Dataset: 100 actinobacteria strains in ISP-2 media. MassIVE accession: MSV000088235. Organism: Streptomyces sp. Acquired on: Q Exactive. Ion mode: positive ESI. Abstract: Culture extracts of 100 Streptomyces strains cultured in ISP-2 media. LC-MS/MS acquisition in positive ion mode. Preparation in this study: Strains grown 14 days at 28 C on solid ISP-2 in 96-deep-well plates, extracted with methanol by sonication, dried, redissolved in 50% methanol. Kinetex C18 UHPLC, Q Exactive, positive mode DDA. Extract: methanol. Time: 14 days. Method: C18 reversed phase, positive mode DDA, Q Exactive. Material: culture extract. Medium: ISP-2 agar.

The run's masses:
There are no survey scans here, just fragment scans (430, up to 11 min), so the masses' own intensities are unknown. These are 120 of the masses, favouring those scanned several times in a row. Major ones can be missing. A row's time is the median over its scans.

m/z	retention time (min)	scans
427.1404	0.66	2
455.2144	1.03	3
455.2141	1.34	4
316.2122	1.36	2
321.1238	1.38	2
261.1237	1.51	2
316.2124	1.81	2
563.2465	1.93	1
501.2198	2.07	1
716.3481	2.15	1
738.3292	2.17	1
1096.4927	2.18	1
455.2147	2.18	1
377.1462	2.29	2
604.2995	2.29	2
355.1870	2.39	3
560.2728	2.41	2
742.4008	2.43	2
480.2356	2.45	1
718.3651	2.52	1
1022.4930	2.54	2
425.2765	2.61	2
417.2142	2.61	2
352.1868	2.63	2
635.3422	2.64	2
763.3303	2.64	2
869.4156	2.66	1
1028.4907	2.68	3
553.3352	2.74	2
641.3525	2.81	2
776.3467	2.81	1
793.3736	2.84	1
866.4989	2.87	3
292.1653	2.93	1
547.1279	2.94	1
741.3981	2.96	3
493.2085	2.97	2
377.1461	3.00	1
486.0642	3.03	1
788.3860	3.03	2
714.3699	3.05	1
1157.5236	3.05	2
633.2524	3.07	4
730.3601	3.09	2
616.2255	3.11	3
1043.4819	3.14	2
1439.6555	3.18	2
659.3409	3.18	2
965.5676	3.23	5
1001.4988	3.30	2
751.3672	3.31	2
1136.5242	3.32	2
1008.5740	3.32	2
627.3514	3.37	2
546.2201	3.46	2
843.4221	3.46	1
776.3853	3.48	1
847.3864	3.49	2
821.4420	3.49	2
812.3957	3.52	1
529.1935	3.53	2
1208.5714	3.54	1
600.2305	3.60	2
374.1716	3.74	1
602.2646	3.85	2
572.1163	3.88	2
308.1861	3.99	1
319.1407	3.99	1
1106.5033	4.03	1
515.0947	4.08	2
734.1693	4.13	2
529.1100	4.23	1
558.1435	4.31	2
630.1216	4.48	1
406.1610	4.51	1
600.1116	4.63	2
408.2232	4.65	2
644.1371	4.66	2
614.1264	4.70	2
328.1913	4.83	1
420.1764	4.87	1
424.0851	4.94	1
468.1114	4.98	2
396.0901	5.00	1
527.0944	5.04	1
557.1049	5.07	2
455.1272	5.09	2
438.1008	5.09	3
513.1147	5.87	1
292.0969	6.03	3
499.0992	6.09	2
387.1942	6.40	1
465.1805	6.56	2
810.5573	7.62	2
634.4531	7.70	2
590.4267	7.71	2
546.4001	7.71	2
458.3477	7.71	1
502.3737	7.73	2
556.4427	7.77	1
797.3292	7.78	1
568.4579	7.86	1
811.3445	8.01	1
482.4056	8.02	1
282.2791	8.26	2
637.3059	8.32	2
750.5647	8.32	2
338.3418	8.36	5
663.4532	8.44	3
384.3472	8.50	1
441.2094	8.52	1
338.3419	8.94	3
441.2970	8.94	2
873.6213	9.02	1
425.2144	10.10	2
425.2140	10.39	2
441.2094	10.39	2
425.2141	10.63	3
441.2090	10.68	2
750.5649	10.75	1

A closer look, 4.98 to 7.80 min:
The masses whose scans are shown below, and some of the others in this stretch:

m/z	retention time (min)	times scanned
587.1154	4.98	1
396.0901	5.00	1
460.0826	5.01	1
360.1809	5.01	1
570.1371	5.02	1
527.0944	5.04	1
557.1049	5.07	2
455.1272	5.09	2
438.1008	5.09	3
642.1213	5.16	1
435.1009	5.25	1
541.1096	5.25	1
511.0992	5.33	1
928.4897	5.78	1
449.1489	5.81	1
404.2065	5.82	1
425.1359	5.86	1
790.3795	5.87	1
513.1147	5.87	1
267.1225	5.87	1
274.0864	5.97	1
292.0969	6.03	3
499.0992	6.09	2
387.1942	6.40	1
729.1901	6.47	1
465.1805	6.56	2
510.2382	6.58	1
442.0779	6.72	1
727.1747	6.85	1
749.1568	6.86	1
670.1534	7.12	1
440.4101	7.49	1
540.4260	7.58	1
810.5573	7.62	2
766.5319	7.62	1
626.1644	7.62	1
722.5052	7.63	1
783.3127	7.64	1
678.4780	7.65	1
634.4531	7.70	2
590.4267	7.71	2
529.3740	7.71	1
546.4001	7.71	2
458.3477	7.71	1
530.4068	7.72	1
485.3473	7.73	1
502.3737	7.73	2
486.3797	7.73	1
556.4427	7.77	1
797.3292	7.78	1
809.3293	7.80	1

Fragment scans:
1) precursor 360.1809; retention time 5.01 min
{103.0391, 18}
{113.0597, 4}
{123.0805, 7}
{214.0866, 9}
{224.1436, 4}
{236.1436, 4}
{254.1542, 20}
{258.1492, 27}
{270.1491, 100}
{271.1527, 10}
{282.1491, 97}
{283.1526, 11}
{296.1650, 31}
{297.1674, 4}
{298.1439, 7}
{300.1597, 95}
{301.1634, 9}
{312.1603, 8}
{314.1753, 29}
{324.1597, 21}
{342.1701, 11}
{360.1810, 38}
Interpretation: C20H26NO5+; most likely C20H25NO5 as [M+H]+. No structure assigned. Estimated probability 0.78.
Assigned peaks:
- 103.0391 C4H7O3+
- 123.0805 C8H11O+
- 214.0866 C13H12NO2+
- 224.1436 C16H18N+
- 254.1542 C17H20NO+
- 258.1492 C16H20NO2+
- 270.1491 C17H20NO2+ loss of C3H6O3
- 282.1491 C18H20NO2+ loss of C2H6O3
- 296.1650 C19H22NO2+ loss of CH2O2 + H2O
- 298.1439 C18H20NO3+ loss of C2H6O2
- 300.1597 C18H22NO3+ loss of C2H4O2
- 312.1603 C19H22NO3+ loss of CH4O2
- 314.1753 C19H24NO3+ loss of CH2O2
- 324.1597 C20H22NO3+ loss of 2 H2O
- 342.1701 C20H24NO4+ loss of H2O
- 360.1810 C20H26NO5+ precursor

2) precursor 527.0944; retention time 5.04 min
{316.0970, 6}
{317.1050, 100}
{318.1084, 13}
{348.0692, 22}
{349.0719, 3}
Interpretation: Ranked ion formulas (unconfirmed): C25H23N2O7S2+, score 0.12.

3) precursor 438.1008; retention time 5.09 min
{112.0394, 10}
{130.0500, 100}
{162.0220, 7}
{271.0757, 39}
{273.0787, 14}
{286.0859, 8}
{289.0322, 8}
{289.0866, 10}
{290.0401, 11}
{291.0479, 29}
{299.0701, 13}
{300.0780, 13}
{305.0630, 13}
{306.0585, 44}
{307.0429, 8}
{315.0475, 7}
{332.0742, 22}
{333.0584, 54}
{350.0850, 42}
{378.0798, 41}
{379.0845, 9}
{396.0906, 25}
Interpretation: C23H20NO6S+; most likely C23H19NO6S as [M+H]+. No structure assigned. Estimated probability 0.82. Likely class: Carboxylic acids and derivatives.
Assigned peaks:
- 112.0394 C5H6NO2+
- 130.0500 C5H8NO3+
- 162.0220 C5H8NO3S+
- 271.0757 C19H11O2+
- 286.0859 C19H12NO2+
- 289.0866 C19H13O3+
- 290.0401 C18H10O2S+•
- 291.0479 C18H11O2S+
- 299.0701 C20H11O3+
- 300.0780 C20H12O3+•
- 305.0630 C19H13O2S+
- 306.0585 C18H12NO2S+
- 307.0429 C18H11O3S+
- 315.0475 C20H11O2S+
- 332.0742 C20H14NO2S+
- 333.0584 C20H13O3S+
- 350.0850 C20H16NO3S+ loss of C3H4O3
- 378.0798 C21H16NO4S+ loss of C2H4O2
- 396.0906 C21H18NO5S+ loss of C2H2O

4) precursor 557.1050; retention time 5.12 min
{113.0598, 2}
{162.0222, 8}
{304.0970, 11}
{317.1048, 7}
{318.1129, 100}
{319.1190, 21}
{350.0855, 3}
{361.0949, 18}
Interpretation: Ranked ion formulas (unconfirmed): C22H25N2O13S+, score 0.12.

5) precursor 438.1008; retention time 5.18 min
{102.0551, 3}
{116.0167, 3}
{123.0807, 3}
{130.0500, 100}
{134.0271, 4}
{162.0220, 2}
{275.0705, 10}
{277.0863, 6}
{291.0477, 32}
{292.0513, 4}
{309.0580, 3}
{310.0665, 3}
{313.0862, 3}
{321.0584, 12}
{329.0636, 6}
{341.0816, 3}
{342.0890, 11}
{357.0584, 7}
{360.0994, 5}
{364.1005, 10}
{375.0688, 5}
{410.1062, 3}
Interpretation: C23H20NO6S+; most likely C23H19NO6S as [M+H]+. No structure assigned. Estimated probability 0.80. Likely class: Carboxylic acids and derivatives.
Assigned peaks:
- 130.0500 C5H8NO3+
- 275.0705 C18H11O3+
- 277.0863 C18H13O3+
- 291.0477 C18H11O2S+
- 321.0584 C19H13O3S+
- 329.0636 C21H13O2S+
- 342.0890 C22H14O4+•
- 357.0584 C22H13O3S+
- 364.1005 C21H18NO3S+ loss of C2H2O3
- 375.0688 C22H15O4S+ loss of CH5NO2
Chance of each structure for C23H19NO6S [M+H]+:
- 8% CC(=O)NC(CSC1=C2C(=O)c3ccccc3C(O)=C2c2c(O)cc(C)cc21)C(=O)O (in silico)
- 6% CC(=O)NC(CSC1=C2C(=O)c3c(O)cccc3C(O)=C2c2ccc(C)cc21)C(=O)O (in silico)
- 86% not listed

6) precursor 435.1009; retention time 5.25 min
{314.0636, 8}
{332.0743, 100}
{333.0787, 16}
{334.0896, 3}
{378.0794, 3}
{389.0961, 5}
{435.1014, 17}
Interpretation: C23H19N2O5S+; most likely C23H18N2O5S as [M+H]+. No structure assigned. Estimated probability 0.73. Likely class: Carboxylic acids and derivatives.
Assigned peaks:
- 314.0636 C20H12NOS+
- 332.0743 C20H14NO2S+
- 389.0961 C22H17N2O3S+ loss of CH2O2
- 435.1014 C23H19N2O5S+ precursor

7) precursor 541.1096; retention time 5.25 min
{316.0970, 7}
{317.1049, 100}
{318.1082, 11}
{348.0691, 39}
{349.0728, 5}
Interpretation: Ranked ion formulas (unconfirmed): C25H21N2O12+, score 0.18.

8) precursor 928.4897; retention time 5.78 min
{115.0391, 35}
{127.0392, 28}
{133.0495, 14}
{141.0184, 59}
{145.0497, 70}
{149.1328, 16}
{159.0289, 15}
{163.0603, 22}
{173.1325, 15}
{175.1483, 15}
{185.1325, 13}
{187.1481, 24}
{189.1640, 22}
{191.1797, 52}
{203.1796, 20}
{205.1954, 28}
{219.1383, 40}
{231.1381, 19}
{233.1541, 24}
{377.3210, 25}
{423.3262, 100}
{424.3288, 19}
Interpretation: C46H74NO18+; most likely C46H70O18 as [M+NH4]+. No structure assigned. Estimated probability 0.99.
Assigned peaks:
- 115.0391 C5H7O3+
- 127.0392 C6H7O3+
- 133.0495 C5H9O4+
- 141.0184 C6H5O4+
- 145.0497 C6H9O4+
- 149.1328 C11H17+
- 159.0289 C6H7O5+
- 163.0603 C6H11O5+
- 173.1325 C13H17+
- 175.1483 C13H19+
- 185.1325 C14H17+
- 187.1481 C14H19+
- 189.1640 C14H21+
- 191.1797 C14H23+
- 203.1796 C15H23+
- 205.1954 C15H25+
- 219.1383 C14H19O2+
- 231.1381 C15H19O2+
- 233.1541 C15H21O2+
- 377.3210 C28H41+
- 423.3262 C29H43O2+

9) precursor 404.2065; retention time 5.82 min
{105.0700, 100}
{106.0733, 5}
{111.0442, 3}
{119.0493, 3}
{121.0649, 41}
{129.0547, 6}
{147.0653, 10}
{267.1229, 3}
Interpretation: C22H30NO6+; most likely C22H26O6 as [M+NH4]+. No structure assigned. Estimated probability 0.96.
Assigned peaks:
- 105.0700 C8H9+
- 121.0649 C8H9O+
- 129.0547 C6H9O3+
- 147.0653 C6H11O4+
Chance of each structure for C22H26O6 [M+NH4]+:
- 47% Cc1ccc(C2OC3COC(c4ccc(C)cc4)OC3C(C(O)CO)O2)cc1
- 9% Cc1ccc(C2OCC(C(O)C(O)C3COC(c4ccc(C)cc4)O3)O2)cc1
- 4% Cc1ccccc1C1OC2COC(c3ccccc3C)OC2C(C(O)CO)O1
- 3% Cc1ccc(C2OCC(C3OC(c4ccc(C)cc4)OC3C(O)CO)O2)cc1
- 37% not listed

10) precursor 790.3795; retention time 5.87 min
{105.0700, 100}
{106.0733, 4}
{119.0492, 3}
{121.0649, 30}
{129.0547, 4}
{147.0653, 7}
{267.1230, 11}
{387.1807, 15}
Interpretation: Elutes with scan 9, and the two masses fit one molecule, C22H26O6, as [M+NH4]+ there and [2M+NH4]+ here. So this ion is probably C44H56NO12+.
Assigned peaks:
- 105.0700 C8H9+
- 121.0649 C8H9O+
- 129.0547 C6H9O3+
- 147.0653 C6H11O4+
- 267.1230 C14H19O5+
- 387.1807 C22H27O6+

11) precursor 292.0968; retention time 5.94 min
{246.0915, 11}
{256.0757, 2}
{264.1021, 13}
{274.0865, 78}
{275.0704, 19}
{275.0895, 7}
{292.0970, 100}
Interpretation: C18H14NO3+; most likely C18H13NO3 as [M+H]+. No structure assigned. Estimated probability 0.84.
Assigned peaks:
- 246.0915 C17H12NO+ loss of CH2O2
- 264.1021 C17H14NO2+ loss of CO
- 274.0865 C18H12NO2+ loss of H2O
- 275.0704 C18H11O3+ loss of NH3
- 292.0970 C18H14NO3+ precursor

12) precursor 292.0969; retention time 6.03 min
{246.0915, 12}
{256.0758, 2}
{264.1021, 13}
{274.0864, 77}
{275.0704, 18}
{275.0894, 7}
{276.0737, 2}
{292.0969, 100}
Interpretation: C18H14NO3+; most likely C18H13NO3 as [M+H]+. No structure assigned. Estimated probability 0.84.
Assigned peaks:
- 246.0915 C17H12NO+ loss of CH2O2
- 264.1021 C17H14NO2+ loss of CO
- 274.0864 C18H12NO2+ loss of H2O
- 275.0704 C18H11O3+ loss of NH3
- 292.0969 C18H14NO3+ precursor

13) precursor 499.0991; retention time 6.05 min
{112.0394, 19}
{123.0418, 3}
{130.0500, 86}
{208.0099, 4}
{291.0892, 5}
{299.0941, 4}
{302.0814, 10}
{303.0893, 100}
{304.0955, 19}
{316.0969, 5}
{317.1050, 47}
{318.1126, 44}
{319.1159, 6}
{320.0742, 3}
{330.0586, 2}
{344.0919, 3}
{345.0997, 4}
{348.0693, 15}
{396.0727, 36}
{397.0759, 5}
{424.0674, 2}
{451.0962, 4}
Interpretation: Fragments with one fitting formula: 130.0500 C5H8NO3+, 112.0394 C5H6NO2+. Ranked ion formulas (unconfirmed): C23H19N2O11+, score 0.16.

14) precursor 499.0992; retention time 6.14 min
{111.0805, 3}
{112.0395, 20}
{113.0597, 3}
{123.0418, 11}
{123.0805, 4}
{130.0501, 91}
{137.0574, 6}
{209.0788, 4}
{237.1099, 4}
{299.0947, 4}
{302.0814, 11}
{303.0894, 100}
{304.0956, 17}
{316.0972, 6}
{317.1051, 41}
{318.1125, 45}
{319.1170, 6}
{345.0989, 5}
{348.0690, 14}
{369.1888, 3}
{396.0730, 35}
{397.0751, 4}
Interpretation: Fragments with one fitting formula: 130.0501 C5H8NO3+, 112.0395 C5H6NO2+.

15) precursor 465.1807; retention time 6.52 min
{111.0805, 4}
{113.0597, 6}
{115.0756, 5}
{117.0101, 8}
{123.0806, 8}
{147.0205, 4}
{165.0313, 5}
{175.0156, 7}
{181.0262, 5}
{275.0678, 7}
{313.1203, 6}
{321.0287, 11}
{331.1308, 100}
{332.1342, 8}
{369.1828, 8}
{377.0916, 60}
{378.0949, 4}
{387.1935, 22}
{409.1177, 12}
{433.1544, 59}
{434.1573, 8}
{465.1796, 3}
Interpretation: Losses from the precursor: CH4O to 433.1544, C4H8 to 409.1177. Fragments with one fitting formula: 123.0806 C8H11O+.

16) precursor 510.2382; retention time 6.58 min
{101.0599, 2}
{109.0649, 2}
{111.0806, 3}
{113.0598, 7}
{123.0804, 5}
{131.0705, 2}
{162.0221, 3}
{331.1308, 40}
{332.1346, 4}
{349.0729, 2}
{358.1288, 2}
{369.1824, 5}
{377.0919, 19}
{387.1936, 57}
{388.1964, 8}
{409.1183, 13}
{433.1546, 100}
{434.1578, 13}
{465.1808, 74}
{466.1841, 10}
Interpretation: Losses from the precursor: C2H7N to 465.1808. Fragments with one fitting formula: 113.0598 C6H9O2+.

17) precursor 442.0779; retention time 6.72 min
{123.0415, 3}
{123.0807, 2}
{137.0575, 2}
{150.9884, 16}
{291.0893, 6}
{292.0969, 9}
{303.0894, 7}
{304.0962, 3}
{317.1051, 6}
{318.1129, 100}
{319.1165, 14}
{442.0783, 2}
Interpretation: Ranked ion formulas (unconfirmed): C16H21NNaO10S+, score 0.11.

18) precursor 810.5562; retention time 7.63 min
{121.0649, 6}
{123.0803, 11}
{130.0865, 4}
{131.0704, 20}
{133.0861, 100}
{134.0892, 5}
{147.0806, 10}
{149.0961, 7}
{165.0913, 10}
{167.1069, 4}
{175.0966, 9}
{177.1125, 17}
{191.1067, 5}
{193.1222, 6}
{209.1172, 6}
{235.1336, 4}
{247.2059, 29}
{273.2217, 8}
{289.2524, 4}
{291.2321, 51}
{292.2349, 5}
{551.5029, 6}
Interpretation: [M+NH4]+ of C41H76O14; a weak lead is CCCCCCCCCc1ccc(OCCOCCOCCOCCOCCOCCOCCOCCOCCOCCOCCOCCOCCO)cc1 or something close to it. Estimated probability 0.52. Likely class: Phenol ethers.
Assigned peaks:
- 121.0649 C8H9O+
- 123.0803 C8H11O+
- 131.0704 C6H11O3+
- 133.0861 C6H13O3+
- 147.0806 C10H11O+
- 149.0961 C10H13O+
- 165.0913 C10H13O2+
- 167.1069 C10H15O2+
- 175.0966 C8H15O4+
- 177.1125 C8H17O4+
- 191.1067 C12H15O2+
- 193.1222 C12H17O2+
- 209.1172 C12H17O3+
- 247.2059 C17H27O+
- 273.2217 C19H29O+
- 289.2524 C20H33O+
- 291.2321 C19H31O2+
- 551.5029 C35H67O4+
Chance of each structure for C41H76O14 [M+NH4]+:
- 38% CCCCCCCCCc1ccc(OCCOCCOCCOCCOCCOCCOCCOCCOCCOCCOCCOCCOCCO)cc1
- 6% CCC(C)CCC(CC)c1ccc(OCCOCCOCCOCCOCCOCCOCCOCCOCCOCCOCCOCCOCCO)cc1
- 5% CCCCCCC(C)(C)c1ccc(OCCOCCOCCOCCOCCOCCOCCOCCOCCOCCOCCOCCOCCO)cc1
- 4% CCCCCC(C)(CC)c1ccc(OCCOCCOCCOCCOCCOCCOCCOCCOCCOCCOCCOCCOCCO)cc1
- 47% not listed

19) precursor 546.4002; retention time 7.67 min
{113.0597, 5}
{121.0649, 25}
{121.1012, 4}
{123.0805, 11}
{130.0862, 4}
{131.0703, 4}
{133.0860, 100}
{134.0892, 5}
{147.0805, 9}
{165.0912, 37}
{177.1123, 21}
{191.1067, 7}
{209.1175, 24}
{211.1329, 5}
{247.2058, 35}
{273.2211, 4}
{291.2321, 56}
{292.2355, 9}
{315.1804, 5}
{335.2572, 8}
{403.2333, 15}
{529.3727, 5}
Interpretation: [M+NH4]+ of C29H52O8; a weak lead is CCCCCCCCCc1ccc(OCCOCCOCCOCCOCCOCCOCCO)cc1 or something close to it. Estimated probability 0.51.
Assigned peaks:
- 113.0597 C6H9O2+
- 121.0649 C8H9O+
- 121.1012 C9H13+
- 123.0805 C8H11O+
- 147.0805 C10H11O+
- 165.0912 C10H13O2+
- 191.1067 C12H15O2+
- 209.1175 C12H17O3+
- 211.1329 C12H19O3+
- 247.2058 C17H27O+
- 273.2211 C19H29O+
- 291.2321 C19H31O2+
- 315.1804 C16H27O6+
- 403.2333 C20H35O8+
- 529.3727 C29H53O8+ loss of NH3
Chance of each structure for C29H52O8 [M+NH4]+:
- 21% CCCCCCCCCc1ccc(OCCOCCOCCOCCOCCOCCOCCO)cc1
- 17% CCCCCCC(C)(C)c1ccc(OCCOCCOCCOCCOCCOCCOCCO)cc1
- 62% not listed

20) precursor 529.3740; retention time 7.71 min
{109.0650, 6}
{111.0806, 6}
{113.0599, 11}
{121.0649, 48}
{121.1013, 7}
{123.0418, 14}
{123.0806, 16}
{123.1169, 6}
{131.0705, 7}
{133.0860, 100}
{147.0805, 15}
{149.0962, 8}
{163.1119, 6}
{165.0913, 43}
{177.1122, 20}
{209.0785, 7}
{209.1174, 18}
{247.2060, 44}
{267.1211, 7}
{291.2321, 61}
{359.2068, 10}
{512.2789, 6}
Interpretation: Comes out with scan 19, and the two masses fit one molecule, C29H52O8, as [M+NH4]+ there and [M+H]+ here. [M+H]+ of C29H52O8; a weak lead is CCCCCCCCCc1ccc(OCCOCCOCCOCCOCCOCCOCCO)cc1 or something close to it. Estimated probability 0.50.
Assigned peaks:
- 109.0650 C7H9O+
- 111.0806 C7H11O+
- 113.0599 C6H9O2+
- 121.0649 C8H9O+
- 121.1013 C9H13+
- 123.0806 C8H11O+
- 123.1169 C9H15+
- 131.0705 C6H11O3+
- 147.0805 C10H11O+
- 149.0962 C10H13O+
- 163.1119 C11H15O+
- 165.0913 C10H13O2+
- 209.1174 C12H17O3+
- 247.2060 C17H27O+
- 291.2321 C19H31O2+
- 359.2068 C18H31O7+
Chance of each structure for C29H52O8 [M+H]+:
- 38% CCCCCCCCCc1ccc(OCCOCCOCCOCCOCCOCCOCCO)cc1
- 7% CCCCCCC(C)(C)c1ccc(OCCOCCOCCOCCOCCOCCOCCO)cc1
- 5% CCCCCCCCCc1ccccc1OCCOCCOCCOCCOCCOCCOCCO
- 50% not listed

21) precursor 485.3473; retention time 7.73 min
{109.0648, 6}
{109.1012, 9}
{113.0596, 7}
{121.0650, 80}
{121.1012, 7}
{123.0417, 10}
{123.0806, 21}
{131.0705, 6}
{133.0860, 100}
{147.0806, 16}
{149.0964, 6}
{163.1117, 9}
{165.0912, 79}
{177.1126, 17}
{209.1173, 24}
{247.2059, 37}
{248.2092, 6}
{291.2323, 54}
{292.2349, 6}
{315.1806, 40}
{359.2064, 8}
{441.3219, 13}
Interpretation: [M+H]+ of C27H48O7; a weak lead is CCCCCCCCCc1ccc(OCCOCCOCCOCCOCCOCCO)cc1 or something close to it. Estimated probability 0.51.
Assigned peaks:
- 109.0648 C7H9O+
- 109.1012 C8H13+
- 113.0596 C6H9O2+
- 121.0650 C8H9O+
- 121.1012 C9H13+
- 123.0806 C8H11O+
- 131.0705 C6H11O3+
- 147.0806 C10H11O+
- 149.0964 C10H13O+
- 163.1117 C11H15O+
- 165.0912 C10H13O2+
- 209.1173 C12H17O3+
- 247.2059 C17H27O+
- 291.2323 C19H31O2+
- 315.1806 C16H27O6+
- 359.2064 C18H31O7+
- 441.3219 C25H45O6+ loss of C2H4O
Chance of each structure for C27H48O7 [M+H]+:
- 29% CCCCCCCCCc1ccc(OCCOCCOCCOCCOCCOCCO)cc1
- 4% CCCCCCCCCc1ccccc1OCCOCCOCCOCCOCCOCCO
- 67% not listed

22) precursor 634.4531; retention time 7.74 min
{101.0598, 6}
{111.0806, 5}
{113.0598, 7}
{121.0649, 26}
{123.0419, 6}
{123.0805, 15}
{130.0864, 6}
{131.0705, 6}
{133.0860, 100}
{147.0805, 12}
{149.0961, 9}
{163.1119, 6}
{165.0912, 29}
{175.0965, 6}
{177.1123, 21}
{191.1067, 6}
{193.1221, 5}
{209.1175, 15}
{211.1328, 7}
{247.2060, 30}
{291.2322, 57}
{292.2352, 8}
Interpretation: [M+NH4]+ of C33H60O10; best candidate, uncertain: Nonoxynol-9, CCCCCCCCCc1ccc(OCCOCCOCCOCCOCCOCCOCCOCCOCCO)cc1. Estimated probability 0.64. Likely class: Phenol ethers.
Assigned peaks:
- 101.0598 C5H9O2+
- 111.0806 C7H11O+
- 113.0598 C6H9O2+
- 121.0649 C8H9O+
- 123.0805 C8H11O+
- 131.0705 C6H11O3+
- 133.0860 C6H13O3+
- 147.0805 C10H11O+
- 149.0961 C10H13O+
- 163.1119 C11H15O+
- 165.0912 C10H13O2+
- 175.0965 C8H15O4+
- 177.1123 C8H17O4+
- 191.1067 C12H15O2+
- 193.1221 C12H17O2+
- 209.1175 C12H17O3+
- 211.1328 C12H19O3+
- 247.2060 C17H27O+
- 291.2322 C19H31O2+
Chance of each structure for C33H60O10 [M+NH4]+:
- 64% Nonoxynol-9, CCCCCCCCCc1ccc(OCCOCCOCCOCCOCCOCCOCCOCCOCCO)cc1
- 6% CCC(C)CC(C)(CC)c1ccc(OCCOCCOCCOCCOCCOCCOCCOCCOCCO)cc1
- 5% CCC(C)CCC(CC)c1ccc(OCCOCCOCCOCCOCCOCCOCCOCCOCCO)cc1
- 4% CCCCCCC(C)(C)c1ccc(OCCOCCOCCOCCOCCOCCOCCOCCOCCO)cc1
- 21% not listed

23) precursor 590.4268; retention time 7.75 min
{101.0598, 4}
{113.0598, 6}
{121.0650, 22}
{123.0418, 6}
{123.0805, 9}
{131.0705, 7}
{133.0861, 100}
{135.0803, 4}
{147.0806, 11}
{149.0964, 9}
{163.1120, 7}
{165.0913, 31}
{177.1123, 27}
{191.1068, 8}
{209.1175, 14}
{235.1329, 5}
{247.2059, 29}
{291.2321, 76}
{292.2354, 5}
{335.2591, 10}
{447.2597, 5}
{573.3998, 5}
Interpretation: [M+NH4]+ of C31H56O9; a weak lead is CCCCCCCCCc1ccc(OCCOCCOCCOCCOCCOCCOCCOCCO)cc1 or something close to it. Estimated probability 0.52.
Assigned peaks:
- 101.0598 C5H9O2+
- 113.0598 C6H9O2+
- 121.0650 C8H9O+
- 123.0805 C8H11O+
- 131.0705 C6H11O3+
- 135.0803 C9H11O+
- 147.0806 C10H11O+
- 149.0964 C10H13O+
- 163.1120 C11H15O+
- 165.0913 C10H13O2+
- 191.1068 C12H15O2+
- 209.1175 C12H17O3+
- 235.1329 C14H19O3+
- 247.2059 C17H27O+
- 291.2321 C19H31O2+
- 447.2597 C22H39O9+
- 573.3998 C31H57O9+ loss of NH3
Chance of each structure for C31H56O9 [M+NH4]+:
- 32% CCCCCCCCCc1ccc(OCCOCCOCCOCCOCCOCCOCCOCCO)cc1
- 6% CCCCCCC(C)(C)c1ccc(OCCOCCOCCOCCOCCOCCOCCOCCO)cc1
- 4% CCC(C)CCC(CC)c1ccc(OCCOCCOCCOCCOCCOCCOCCOCCO)cc1
- 4% CCCCC(CCCC)c1ccc(OCCOCCOCCOCCOCCOCCOCCOCCO)cc1
- 3% CCCCCC(C)(CC)c1ccc(OCCOCCOCCOCCOCCOCCOCCOCCO)cc1
- 51% not listed

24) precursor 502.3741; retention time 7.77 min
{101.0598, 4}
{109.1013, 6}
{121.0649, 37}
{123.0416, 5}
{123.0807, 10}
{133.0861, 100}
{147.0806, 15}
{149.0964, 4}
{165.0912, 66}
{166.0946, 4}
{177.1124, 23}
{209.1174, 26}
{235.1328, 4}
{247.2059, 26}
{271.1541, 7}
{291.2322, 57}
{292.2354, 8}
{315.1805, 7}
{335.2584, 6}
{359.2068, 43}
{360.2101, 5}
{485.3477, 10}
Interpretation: Appears at about the same time as scan 21, and together they fit one molecule, C27H48O7, as [M+H]+ there and [M+NH4]+ here. [M+NH4]+ of C27H48O7; a weak lead is CCCCCCCCCc1ccc(OCCOCCOCCOCCOCCOCCO)cc1 or something close to it. Estimated probability 0.51. Likely class: Benzene and substituted derivatives.
Assigned peaks:
- 101.0598 C5H9O2+
- 109.1013 C8H13+
- 121.0649 C8H9O+
- 123.0807 C8H11O+
- 147.0806 C10H11O+
- 149.0964 C10H13O+
- 165.0912 C10H13O2+
- 209.1174 C12H17O3+
- 235.1328 C14H19O3+
- 247.2059 C17H27O+
- 271.1541 C14H23O5+
- 315.1805 C16H27O6+
- 359.2068 C18H31O7+
- 485.3477 C27H49O7+ loss of NH3
Chance of each structure for C27H48O7 [M+NH4]+:
- 37% CCCCCCCCCc1ccc(OCCOCCOCCOCCOCCOCCO)cc1
- 29% CCCCCCC(C)(C)c1ccc(OCCOCCOCCOCCOCCOCCO)cc1
- 4% CCC(C)CCC(CC)c1ccc(OCCOCCOCCOCCOCCOCCO)cc1
- 30% not listed

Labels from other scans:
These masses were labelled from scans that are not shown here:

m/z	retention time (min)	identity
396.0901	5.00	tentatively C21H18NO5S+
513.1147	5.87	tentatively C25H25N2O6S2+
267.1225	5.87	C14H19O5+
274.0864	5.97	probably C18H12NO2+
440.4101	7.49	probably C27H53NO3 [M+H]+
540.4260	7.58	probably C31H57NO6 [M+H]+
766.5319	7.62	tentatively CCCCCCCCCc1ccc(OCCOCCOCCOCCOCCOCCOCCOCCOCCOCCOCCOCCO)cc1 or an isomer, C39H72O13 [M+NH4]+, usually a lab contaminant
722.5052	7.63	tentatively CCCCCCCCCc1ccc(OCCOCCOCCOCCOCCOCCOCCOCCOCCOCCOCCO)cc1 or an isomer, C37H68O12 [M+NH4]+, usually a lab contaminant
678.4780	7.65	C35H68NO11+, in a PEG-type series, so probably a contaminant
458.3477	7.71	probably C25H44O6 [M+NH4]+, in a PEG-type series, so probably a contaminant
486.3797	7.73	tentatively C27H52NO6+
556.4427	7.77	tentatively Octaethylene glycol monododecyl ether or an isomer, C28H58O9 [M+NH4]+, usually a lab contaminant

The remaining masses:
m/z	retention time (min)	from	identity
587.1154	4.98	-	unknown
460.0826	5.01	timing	probably [M+Na]+ of the molecule that gives 438.1008 (C23H19NO6S)
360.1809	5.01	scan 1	probably C20H25NO5 [M+H]+
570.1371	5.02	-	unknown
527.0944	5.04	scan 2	unknown
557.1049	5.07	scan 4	unknown
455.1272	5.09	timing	probably [M+NH4]+ of the molecule that gives 438.1008 (C23H19NO6S)
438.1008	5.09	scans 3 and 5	probably C23H19NO6S [M+H]+
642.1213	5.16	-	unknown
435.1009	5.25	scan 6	probably C23H18N2O5S [M+H]+
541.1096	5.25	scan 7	unknown
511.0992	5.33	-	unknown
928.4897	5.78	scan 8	probably C46H70O18 [M+NH4]+
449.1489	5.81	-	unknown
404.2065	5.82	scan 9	probably C22H26O6 [M+NH4]+
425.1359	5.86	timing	probably [M+K]+ of the molecule that gives 404.2065 (C22H26O6)
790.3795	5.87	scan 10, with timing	probably [2M+NH4]+ of the molecule that gives 404.2065 (C22H26O6)
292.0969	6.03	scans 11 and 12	probably C18H13NO3 [M+H]+
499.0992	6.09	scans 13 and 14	unknown
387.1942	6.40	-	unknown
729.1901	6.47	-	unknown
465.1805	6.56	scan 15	unknown
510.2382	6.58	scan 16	unknown
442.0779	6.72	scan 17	unknown
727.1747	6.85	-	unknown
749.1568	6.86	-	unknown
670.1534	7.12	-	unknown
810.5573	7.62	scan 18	tentatively CCCCCCCCCc1ccc(OCCOCCOCCOCCOCCOCCOCCOCCOCCOCCOCCOCCOCCO)cc1 or an isomer, C41H76O14 [M+NH4]+, usually a lab contaminant
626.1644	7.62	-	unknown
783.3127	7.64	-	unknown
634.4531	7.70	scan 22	tentatively Nonoxynol-9, C33H60O10 [M+NH4]+, usually a lab contaminant
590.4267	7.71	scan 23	tentatively CCCCCCCCCc1ccc(OCCOCCOCCOCCOCCOCCOCCOCCO)cc1 or an isomer, C31H56O9 [M+NH4]+, usually a lab contaminant
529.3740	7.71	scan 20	tentatively CCCCCCCCCc1ccc(OCCOCCOCCOCCOCCOCCOCCO)cc1 or an isomer, C29H52O8 [M+H]+, usually a lab contaminant
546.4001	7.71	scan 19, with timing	probably [M+NH4]+ of the molecule that gives 529.3740 (tentatively CCCCCCCCCc1ccc(OCCOCCOCCOCCOCCOCCOCCO)cc1 or an isomer), usually a lab contaminant
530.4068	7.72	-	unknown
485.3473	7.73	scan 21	tentatively CCCCCCCCCc1ccc(OCCOCCOCCOCCOCCOCCO)cc1 or an isomer, C27H48O7 [M+H]+, usually a lab contaminant
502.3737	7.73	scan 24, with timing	probably [M+NH4]+ of the molecule that gives 485.3473 (tentatively CCCCCCCCCc1ccc(OCCOCCOCCOCCOCCOCCO)cc1 or an isomer), usually a lab contaminant
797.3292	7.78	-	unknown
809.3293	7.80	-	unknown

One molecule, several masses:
- At 5.09 min, 3 masses probably come from one molecule, C23H19NO6S: 438.1008 [M+H]+, 460.0826 [M+Na]+ and 455.1272 [M+NH4]+.
- At 5.82 min, 3 masses probably come from one molecule, C22H26O6: 404.2065 [M+NH4]+, 425.1359 [M+K]+ and 790.3795 [2M+NH4]+.
- At 7.71 min, 2 masses probably come from one molecule, tentatively CCCCCCCCCc1ccc(OCCOCCOCCOCCOCCOCCOCCO)cc1 or an isomer (C29H52O8), usually a lab contaminant: 529.3740 [M+H]+ and 546.4001 [M+NH4]+.
- At 7.73 min, 2 masses probably come from one molecule, tentatively CCCCCCCCCc1ccc(OCCOCCOCCOCCOCCOCCO)cc1 or an isomer (C27H48O7), usually a lab contaminant: 485.3473 [M+H]+ and 502.3737 [M+NH4]+.